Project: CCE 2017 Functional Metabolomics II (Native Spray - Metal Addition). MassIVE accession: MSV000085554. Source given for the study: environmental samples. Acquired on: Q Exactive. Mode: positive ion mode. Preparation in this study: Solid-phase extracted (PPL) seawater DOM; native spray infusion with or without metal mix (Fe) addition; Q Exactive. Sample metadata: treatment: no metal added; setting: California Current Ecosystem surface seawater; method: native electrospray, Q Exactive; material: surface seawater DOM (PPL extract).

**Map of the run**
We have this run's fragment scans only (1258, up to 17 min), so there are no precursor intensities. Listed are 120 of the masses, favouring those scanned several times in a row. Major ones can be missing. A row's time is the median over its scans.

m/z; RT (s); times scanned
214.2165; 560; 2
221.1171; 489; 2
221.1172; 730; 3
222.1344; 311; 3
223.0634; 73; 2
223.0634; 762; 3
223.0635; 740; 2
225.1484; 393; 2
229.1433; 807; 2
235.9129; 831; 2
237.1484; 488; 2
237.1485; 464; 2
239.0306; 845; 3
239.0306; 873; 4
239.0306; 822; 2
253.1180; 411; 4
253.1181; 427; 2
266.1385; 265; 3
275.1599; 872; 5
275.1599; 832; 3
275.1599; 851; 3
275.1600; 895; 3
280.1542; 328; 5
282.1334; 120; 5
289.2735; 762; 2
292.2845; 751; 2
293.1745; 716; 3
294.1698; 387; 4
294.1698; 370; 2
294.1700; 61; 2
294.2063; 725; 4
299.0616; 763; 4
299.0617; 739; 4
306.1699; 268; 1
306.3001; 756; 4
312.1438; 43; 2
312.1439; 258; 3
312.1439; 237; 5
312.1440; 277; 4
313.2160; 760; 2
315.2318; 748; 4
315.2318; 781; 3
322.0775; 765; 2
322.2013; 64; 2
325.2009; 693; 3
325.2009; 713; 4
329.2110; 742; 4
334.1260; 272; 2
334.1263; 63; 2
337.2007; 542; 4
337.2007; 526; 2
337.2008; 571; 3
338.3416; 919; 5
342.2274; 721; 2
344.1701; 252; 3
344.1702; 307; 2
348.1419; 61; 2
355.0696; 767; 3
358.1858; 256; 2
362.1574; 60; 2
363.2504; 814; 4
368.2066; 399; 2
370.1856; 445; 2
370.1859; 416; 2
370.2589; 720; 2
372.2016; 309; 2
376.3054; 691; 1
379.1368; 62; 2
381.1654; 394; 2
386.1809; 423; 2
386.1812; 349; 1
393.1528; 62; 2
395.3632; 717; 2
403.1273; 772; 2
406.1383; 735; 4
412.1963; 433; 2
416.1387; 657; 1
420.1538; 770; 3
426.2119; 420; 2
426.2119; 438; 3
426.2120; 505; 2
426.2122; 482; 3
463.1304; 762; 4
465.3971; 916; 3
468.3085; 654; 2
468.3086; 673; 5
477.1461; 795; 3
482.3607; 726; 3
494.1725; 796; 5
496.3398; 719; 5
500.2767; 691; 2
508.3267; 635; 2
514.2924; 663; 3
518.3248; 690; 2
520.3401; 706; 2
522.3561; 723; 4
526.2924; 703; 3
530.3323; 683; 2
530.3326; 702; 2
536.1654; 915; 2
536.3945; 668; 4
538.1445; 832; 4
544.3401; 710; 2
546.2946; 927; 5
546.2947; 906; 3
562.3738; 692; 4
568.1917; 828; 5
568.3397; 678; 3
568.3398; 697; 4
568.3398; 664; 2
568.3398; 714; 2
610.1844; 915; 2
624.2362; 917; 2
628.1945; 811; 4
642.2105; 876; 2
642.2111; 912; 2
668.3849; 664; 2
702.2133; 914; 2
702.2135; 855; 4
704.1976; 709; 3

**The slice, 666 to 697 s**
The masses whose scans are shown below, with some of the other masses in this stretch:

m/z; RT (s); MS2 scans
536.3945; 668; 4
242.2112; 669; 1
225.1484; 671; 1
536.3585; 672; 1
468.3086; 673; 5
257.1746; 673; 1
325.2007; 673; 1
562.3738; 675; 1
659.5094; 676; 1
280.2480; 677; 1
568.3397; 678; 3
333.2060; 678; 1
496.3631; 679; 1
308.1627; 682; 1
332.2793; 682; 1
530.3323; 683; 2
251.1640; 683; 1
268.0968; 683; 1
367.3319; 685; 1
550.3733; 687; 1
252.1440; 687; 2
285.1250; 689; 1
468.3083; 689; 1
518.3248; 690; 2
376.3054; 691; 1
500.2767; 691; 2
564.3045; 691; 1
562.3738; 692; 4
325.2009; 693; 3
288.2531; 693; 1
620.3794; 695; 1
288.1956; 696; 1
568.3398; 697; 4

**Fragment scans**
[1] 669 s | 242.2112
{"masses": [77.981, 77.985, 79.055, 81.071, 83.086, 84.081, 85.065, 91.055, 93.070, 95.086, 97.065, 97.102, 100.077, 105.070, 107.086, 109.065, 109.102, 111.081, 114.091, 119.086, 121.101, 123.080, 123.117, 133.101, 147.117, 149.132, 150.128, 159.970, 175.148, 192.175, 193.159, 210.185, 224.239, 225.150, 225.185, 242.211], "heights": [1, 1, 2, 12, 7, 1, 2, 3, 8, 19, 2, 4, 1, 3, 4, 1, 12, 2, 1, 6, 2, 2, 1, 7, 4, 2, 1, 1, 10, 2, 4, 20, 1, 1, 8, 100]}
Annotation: Ion formula C14H28NO2+; adduct and structure open.
Peak formulas, by exact mass: 79.055 = C6H7+; 81.071 = C6H9+; 83.086 = C6H11+; 84.081 = C5H10N+; 85.065 = C5H9O+; 91.055 = C7H7+; 93.070 = C7H9+; 95.086 = C7H11+; 97.065 = C6H9O+; 97.102 = C7H13+; 100.077 = C5H10NO+; 105.070 = C8H9+; 107.086 = C8H11+; 109.065 = C7H9O+; 109.102 = C8H13+; 111.081 = C7H11O+; 114.091 = C6H12NO+; 119.086 = C9H11+; 121.101 = C9H13+; 123.080 = C8H11O+; 123.117 = C9H15+; 133.101 = C10H13+; 147.117 = C11H15+; 149.132 = C11H17+; 175.148 = C13H19+; 192.175 = C13H22N+; 193.159 = C13H21O+; 210.185 = C13H24NO+; 225.185 = C14H25O2+; 242.211 = C14H28NO2+ (precursor)

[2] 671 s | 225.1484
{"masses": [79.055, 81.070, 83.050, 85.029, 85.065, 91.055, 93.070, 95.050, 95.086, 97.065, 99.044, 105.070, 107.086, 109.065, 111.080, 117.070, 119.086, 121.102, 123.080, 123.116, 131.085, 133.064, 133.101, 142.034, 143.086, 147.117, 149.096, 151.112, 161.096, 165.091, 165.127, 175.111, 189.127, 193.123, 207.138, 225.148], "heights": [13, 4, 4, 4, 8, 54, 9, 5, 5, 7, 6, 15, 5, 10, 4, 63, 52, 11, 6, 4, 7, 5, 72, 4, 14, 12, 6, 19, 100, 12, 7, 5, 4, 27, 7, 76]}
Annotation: Ion formula C13H21O3+; adduct and structure open.
Peak formulas, by exact mass: 79.055 = C6H7+; 81.070 = C6H9+; 85.065 = C5H9O+; 91.055 = C7H7+; 93.070 = C7H9+; 95.050 = C6H7O+; 95.086 = C7H11+; 97.065 = C6H9O+; 99.044 = C5H7O2+; 105.070 = C8H9+; 107.086 = C8H11+; 109.065 = C7H9O+; 111.080 = C7H11O+; 117.070 = C9H9+; 119.086 = C9H11+; 121.102 = C9H13+; 123.080 = C8H11O+; 123.116 = C9H15+; 131.085 = C10H11+; 133.101 = C10H13+; 143.086 = C11H11+; 147.117 = C11H15+; 149.096 = C10H13O+; 151.112 = C10H15O+; 161.096 = C11H13O+; 165.091 = C10H13O2+; 165.127 = C11H17O+; 193.123 = C12H17O2+; 225.148 = C13H21O3+ (precursor)

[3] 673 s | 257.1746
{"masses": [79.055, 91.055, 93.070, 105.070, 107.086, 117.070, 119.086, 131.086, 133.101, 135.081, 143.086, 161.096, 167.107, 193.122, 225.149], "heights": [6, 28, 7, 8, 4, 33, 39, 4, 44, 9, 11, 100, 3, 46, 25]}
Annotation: Ion C14H25O4+, likely [M+H]+ of C14H24O4; structure open.
Peak formulas, by exact mass: 79.055 = C6H7+; 91.055 = C7H7+; 93.070 = C7H9+; 105.070 = C8H9+; 107.086 = C8H11+; 117.070 = C9H9+; 119.086 = C9H11+; 133.101 = C10H13+; 135.081 = C9H11O+; 143.086 = C11H11+; 161.096 = C11H13O+; 193.122 = C12H17O2+; 225.149 = C13H21O3+
Candidates for C14H24O4 [M+H]+, with the chance of each: COC(=O)CCCC=CCC=CCC(OC)OC (in silico), p=0.07; 4,4,9,9-tetramethoxycyclodeca-1,6-diene, COC1(OC)CC=CCC(OC)(OC)CC=CC1, p=0.05; other, p=0.88

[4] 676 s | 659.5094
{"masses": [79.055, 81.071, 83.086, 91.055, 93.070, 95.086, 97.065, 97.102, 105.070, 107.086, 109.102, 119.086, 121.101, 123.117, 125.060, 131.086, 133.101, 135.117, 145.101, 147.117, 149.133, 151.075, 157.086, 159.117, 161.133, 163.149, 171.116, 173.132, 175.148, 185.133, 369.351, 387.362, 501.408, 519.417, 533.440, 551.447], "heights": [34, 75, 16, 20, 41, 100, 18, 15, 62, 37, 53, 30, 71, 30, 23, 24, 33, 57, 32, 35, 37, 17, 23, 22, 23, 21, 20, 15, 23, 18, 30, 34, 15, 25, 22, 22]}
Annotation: Formula candidates: C36H72N2O6P+ 0.09. By mass alone: 163.149 C12H19+, 161.133 C12H17+, 159.117 C12H15+, 149.133 C11H17+, 147.117 C11H15+, 135.117 C10H15+, 133.101 C10H13+, 131.086 C10H11+, 125.060 C7H9O2+, 123.117 C9H15+, 121.101 C9H13+, 119.086 C9H11+, 109.102 C8H13+, 107.086 C8H11+, 105.070 C8H9+, 97.102 C7H13+, 97.065 C6H9O+, 95.086 C7H11+, 93.070 C7H9+, 91.055 C7H7+, 83.086 C6H11+, 81.071 C6H9+, 79.055 C6H7+. Commonly read as 91.055 (benzyl or tropylium), though other structures fit.

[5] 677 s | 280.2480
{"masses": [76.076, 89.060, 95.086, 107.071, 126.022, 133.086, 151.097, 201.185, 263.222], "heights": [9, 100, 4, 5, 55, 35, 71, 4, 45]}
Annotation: Tentatively 2-[2-(2-octoxyethoxy)ethoxy]ethanol, CCCCCCCCOCCOCCOCCO or a related isomer (C14H30O4, [M+NH4]+). Likely class: Organooxygen compounds.
Peak formulas, by exact mass: 95.086 = C7H11+; 107.071 = C4H11O3+; 151.097 = C6H15O4+; 201.185 = C12H25O2+; 263.222 = C14H31O4+
Candidates for C14H30O4 [M+NH4]+, with the chance of each: 2-[2-(2-octoxyethoxy)ethoxy]ethanol, CCCCCCCCOCCOCCOCCO, p=0.43; other, p=0.57

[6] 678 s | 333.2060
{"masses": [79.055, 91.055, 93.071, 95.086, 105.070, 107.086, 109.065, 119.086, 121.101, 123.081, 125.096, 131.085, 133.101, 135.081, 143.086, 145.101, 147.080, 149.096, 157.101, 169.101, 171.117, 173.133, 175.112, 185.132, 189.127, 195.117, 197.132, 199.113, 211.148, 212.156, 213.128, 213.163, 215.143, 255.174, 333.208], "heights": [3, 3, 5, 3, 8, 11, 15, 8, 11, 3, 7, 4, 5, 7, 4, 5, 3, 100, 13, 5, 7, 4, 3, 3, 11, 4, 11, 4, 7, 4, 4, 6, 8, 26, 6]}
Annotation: Ion formula C20H29O4+; adduct and structure open.
Peak formulas, by exact mass: 93.071 = C7H9+; 105.070 = C8H9+; 107.086 = C8H11+; 109.065 = C7H9O+; 119.086 = C9H11+; 121.101 = C9H13+; 125.096 = C8H13O+; 131.085 = C10H11+; 133.101 = C10H13+; 135.081 = C9H11O+; 145.101 = C11H13+; 149.096 = C10H13O+; 157.101 = C12H13+; 169.101 = C13H13+; 171.117 = C13H15+; 173.133 = C13H17+; 189.127 = C13H17O+; 197.132 = C15H17+; 199.113 = C14H15O+; 211.148 = C16H19+; 215.143 = C15H19O+; 255.174 = C18H23O+; 333.208 = C20H29O4+ (precursor)

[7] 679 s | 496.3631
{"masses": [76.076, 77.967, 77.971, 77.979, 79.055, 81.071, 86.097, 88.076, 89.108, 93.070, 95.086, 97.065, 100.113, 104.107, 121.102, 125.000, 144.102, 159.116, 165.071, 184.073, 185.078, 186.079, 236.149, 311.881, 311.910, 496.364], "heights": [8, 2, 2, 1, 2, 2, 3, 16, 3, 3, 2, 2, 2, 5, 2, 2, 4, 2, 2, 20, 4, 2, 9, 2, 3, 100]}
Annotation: lyso-DGTS or lyso-DGTA betaine lipid; LDGTS 18:3; C28H49NO6; [M+H]+. Double-bond position and branching are not determined.
Peak formulas, by exact mass: 76.076 = C3H10NO+; 79.055 = C6H7+; 81.071 = C6H9+; 88.076 = C4H10NO+; 93.070 = C7H9+; 95.086 = C7H11+; 97.065 = C6H9O+; 100.113 = C6H14N+; 121.102 = C9H13+; 144.102 = C7H14NO2+; 165.071 = C13H9+; 236.149 = C10H22NO5+; 496.364 = C28H50NO6+ (precursor)

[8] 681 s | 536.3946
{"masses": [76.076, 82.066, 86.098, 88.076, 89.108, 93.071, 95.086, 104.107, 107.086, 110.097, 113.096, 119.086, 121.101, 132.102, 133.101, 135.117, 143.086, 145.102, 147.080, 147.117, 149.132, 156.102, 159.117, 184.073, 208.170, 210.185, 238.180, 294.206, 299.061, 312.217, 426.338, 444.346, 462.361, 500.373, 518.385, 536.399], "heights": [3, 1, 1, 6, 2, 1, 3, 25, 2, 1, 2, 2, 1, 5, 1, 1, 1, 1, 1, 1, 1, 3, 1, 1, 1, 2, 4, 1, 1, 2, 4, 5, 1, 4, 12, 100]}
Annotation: Best formula C31H53NO6 as [M+H]+; not identified further.
Peak formulas, by exact mass: 76.076 = C3H10NO+; 86.098 = C5H12N+; 88.076 = C4H10NO+; 93.071 = C7H9+; 95.086 = C7H11+; 104.107 = C5H14NO+; 107.086 = C8H11+; 110.097 = C7H12N+; 113.096 = C7H13O+; 119.086 = C9H11+; 121.101 = C9H13+; 132.102 = C6H14NO2+; 133.101 = C10H13+; 145.102 = C11H13+; 156.102 = C8H14NO2+; 210.185 = C13H24NO+; 294.206 = C17H28NO3+; 312.217 = C17H30NO4+; 426.338 = C28H44NO2+; 462.361 = C28H48NO4+; 500.373 = C31H50NO4+; 518.385 = C31H52NO5+; 536.399 = C31H54NO6+ (precursor)

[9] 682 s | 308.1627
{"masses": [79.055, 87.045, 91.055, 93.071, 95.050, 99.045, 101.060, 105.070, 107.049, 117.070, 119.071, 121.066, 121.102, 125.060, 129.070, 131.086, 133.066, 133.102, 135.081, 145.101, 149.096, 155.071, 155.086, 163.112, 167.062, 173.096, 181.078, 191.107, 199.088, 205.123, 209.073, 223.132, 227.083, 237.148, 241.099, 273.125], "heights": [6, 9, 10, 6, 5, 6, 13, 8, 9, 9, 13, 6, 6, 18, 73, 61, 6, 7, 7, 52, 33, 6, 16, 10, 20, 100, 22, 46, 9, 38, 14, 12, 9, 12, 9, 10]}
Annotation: By mass alone: 155.086 C12H11+, 145.101 C11H13+, 133.102 C10H13+, 131.086 C10H11+, 129.070 C10H9+, 121.102 C9H13+, 121.066 C8H9O+, 119.071 C5H11O3+, 117.070 C9H9+, 107.049 C7H7O+, 105.070 C8H9+, 101.060 C5H9O2+, 99.045 C5H7O2+, 95.050 C6H7O+, 93.071 C7H9+, 91.055 C7H7+, 87.045 C4H7O2+, 79.055 C6H7+.

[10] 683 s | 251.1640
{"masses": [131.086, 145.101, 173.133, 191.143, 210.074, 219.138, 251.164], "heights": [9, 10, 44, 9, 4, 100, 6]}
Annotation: Ion C15H23O3+, likely [M+H]+ of C15H22O3; structure open.
Peak formulas, by exact mass: 131.086 = C10H11+; 145.101 = C11H13+; 173.133 = C13H17+; 191.143 = C13H19O+; 219.138 = C14H19O2+; 251.164 = C15H23O3+ (precursor)
Candidates for C15H22O3 [M+H]+, with the chance of each: C=C1C2CCC(C)(C)C1CCC(=O)C2C(=O)OC, p=0.06; 3-(2-adamantyl)-2-(methoxymethyl)prop-2-enoic acid, COCC(=CC1C2CC3CC(C2)CC1C3)C(=O)O, p=0.04; other, p=0.90

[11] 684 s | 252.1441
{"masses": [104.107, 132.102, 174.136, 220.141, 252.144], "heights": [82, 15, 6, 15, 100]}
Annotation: Ion C10H22NO6+, likely [M]+ of C10H22NO6; structure open.
Peak formulas, by exact mass: 104.107 = C5H14NO+; 132.102 = C6H14NO2+; 252.144 = C10H22NO6+ (precursor)
Candidates for C10H22NO6 [M]+, with the chance of each: C[N+](C)(C)CCOC(=O)C(O)C(O)C(O)CO (in silico), p=0.20; other, p=0.80

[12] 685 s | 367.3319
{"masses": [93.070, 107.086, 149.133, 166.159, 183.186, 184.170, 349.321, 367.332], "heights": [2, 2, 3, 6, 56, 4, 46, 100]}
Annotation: Ion formula C22H43N2O2+; adduct and structure open. Likely class: Lactams.
Peak formulas, by exact mass: 149.133 = C11H17+; 166.159 = C11H20N+; 183.186 = C11H23N2+; 184.170 = C11H22NO+; 349.321 = C22H41N2O+; 367.332 = C22H43N2O2+ (precursor)

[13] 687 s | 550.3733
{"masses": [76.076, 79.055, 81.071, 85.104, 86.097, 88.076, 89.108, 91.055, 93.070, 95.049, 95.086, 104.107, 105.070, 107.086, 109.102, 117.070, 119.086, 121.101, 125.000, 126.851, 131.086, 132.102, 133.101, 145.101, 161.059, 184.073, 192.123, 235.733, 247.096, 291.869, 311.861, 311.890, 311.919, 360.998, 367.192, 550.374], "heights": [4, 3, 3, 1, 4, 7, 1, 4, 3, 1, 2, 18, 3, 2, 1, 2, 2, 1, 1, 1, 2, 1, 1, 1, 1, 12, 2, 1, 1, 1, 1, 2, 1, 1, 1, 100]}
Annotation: Formula candidates: C31H52NO7+ 0.79. Under C31H52NO7+: assigned product ions: 247.096 C14H15O4+, 192.123 C8H18NO4+, 145.101 C11H13+, 133.101 C10H13+, 132.102 C6H14NO2+, 131.086 C10H11+, 121.101 C9H13+, 119.086 C9H11+, 117.070 C9H9+, 109.102 C8H13+, 107.086 C8H11+, 105.070 C8H9+, 104.107 C5H14NO+, 95.086 C7H11+, 95.049 C6H7O+, 93.070 C7H9+, 91.055 C7H7+, 88.076 C4H10NO+, 86.097 C5H12N+, 81.071 C6H9+, 79.055 C6H7+, 76.076 C3H10NO+.

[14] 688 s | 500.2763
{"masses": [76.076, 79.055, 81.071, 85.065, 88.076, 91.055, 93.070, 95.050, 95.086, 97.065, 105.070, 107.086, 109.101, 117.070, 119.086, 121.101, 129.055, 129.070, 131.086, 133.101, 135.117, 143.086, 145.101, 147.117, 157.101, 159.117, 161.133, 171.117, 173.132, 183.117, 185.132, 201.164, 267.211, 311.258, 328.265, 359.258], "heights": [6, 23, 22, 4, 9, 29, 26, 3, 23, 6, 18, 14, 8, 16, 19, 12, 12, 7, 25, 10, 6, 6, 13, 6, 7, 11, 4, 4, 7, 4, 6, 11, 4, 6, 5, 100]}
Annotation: LPE 20:5, C25H42NO7P, [M+H]+; lysophosphatidylethanolamine by its class-specific fragments.
Peak formulas, by exact mass: 76.076 = C3H10NO+; 79.055 = C6H7+; 81.071 = C6H9+; 88.076 = C4H10NO+; 91.055 = C7H7+; 93.070 = C7H9+; 95.086 = C7H11+; 97.065 = C6H9O+; 105.070 = C8H9+; 107.086 = C8H11+; 109.101 = C8H13+; 117.070 = C9H9+; 119.086 = C9H11+; 121.101 = C9H13+; 129.055 = C6H9O3+; 129.070 = C10H9+; 131.086 = C10H11+; 133.101 = C10H13+; 135.117 = C10H15+; 143.086 = C11H11+; 145.101 = C11H13+; 147.117 = C11H15+; 157.101 = C12H13+; 159.117 = C12H15+; 173.132 = C13H17+; 183.117 = C14H15+; 185.132 = C14H17+; 201.164 = C15H21+; 311.258 = C19H35O3+; 328.265 = C22H34NO+; 359.258 = C23H35O3+

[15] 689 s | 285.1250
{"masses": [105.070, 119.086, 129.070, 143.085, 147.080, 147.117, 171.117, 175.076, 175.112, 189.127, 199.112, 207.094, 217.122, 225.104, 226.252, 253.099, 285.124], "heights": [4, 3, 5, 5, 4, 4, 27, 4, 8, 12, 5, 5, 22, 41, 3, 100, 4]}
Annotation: Tentative composition C15H22ClO3+.
Peak formulas, by exact mass: 129.070 = C10H9+; 143.085 = C11H11+; 171.117 = C13H15+; 175.112 = C12H15O+; 189.127 = C13H17O+; 199.112 = C14H15O+; 207.094 = C13H16Cl+; 217.122 = C14H17O2+; 225.104 = C13H18ClO+; 253.099 = C14H18ClO2+; 285.124 = C15H22ClO3+ (precursor)

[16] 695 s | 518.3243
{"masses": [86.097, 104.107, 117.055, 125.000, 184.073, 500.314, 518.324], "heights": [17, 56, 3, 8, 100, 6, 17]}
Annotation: [M+H]+ of LPC 18:3, C26H48NO7P (rule-based lipid annotation).
Peak formulas, by exact mass: 86.097 = C5H12N+; 104.107 = C5H14NO+; 125.000 = C2H6O4P+; 184.073 = C5H15NO4P+; 500.314 = C26H47NO6P+; 518.324 = C26H49NO7P+ (precursor)

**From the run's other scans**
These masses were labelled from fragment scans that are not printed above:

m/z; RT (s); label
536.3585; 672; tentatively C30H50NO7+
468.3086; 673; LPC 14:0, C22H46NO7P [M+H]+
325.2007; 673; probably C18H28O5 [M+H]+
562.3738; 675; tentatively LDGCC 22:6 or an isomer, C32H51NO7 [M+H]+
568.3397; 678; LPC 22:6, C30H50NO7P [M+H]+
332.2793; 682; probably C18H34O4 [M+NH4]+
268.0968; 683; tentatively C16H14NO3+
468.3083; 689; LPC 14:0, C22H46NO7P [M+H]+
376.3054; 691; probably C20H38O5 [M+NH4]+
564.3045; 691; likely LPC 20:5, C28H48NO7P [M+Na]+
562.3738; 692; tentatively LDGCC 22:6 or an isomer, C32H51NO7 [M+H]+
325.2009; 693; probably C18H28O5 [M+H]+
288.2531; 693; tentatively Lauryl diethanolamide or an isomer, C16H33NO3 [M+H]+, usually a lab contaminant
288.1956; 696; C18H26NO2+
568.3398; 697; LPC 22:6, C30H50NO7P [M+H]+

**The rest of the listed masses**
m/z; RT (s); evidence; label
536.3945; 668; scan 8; probably C31H53NO6 [M+H]+
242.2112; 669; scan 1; C14H28NO2+
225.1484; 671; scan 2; C13H21O3+
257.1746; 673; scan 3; probably C14H24O4 [M+H]+
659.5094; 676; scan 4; not assigned
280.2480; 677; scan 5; tentatively 2-[2-(2-octoxyethoxy)ethoxy]ethanol or an isomer, C14H30O4 [M+NH4]+, usually a lab contaminant
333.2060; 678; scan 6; C20H29O4+
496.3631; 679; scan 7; LDGTS 18:3, C28H49NO6 [M+H]+
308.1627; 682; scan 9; not assigned
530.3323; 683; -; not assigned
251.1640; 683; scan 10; probably C15H22O3 [M+H]+
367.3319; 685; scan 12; C22H43N2O2+
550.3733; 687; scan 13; not assigned
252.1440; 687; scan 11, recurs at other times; probably C10H22NO6 [M]+ (perhaps background, or a peak's tail)
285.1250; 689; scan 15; tentatively C15H22ClO3+
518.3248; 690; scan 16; LPC 18:3, C26H48NO7P [M+H]+
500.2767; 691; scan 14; LPE 20:5, C25H42NO7P [M+H]+
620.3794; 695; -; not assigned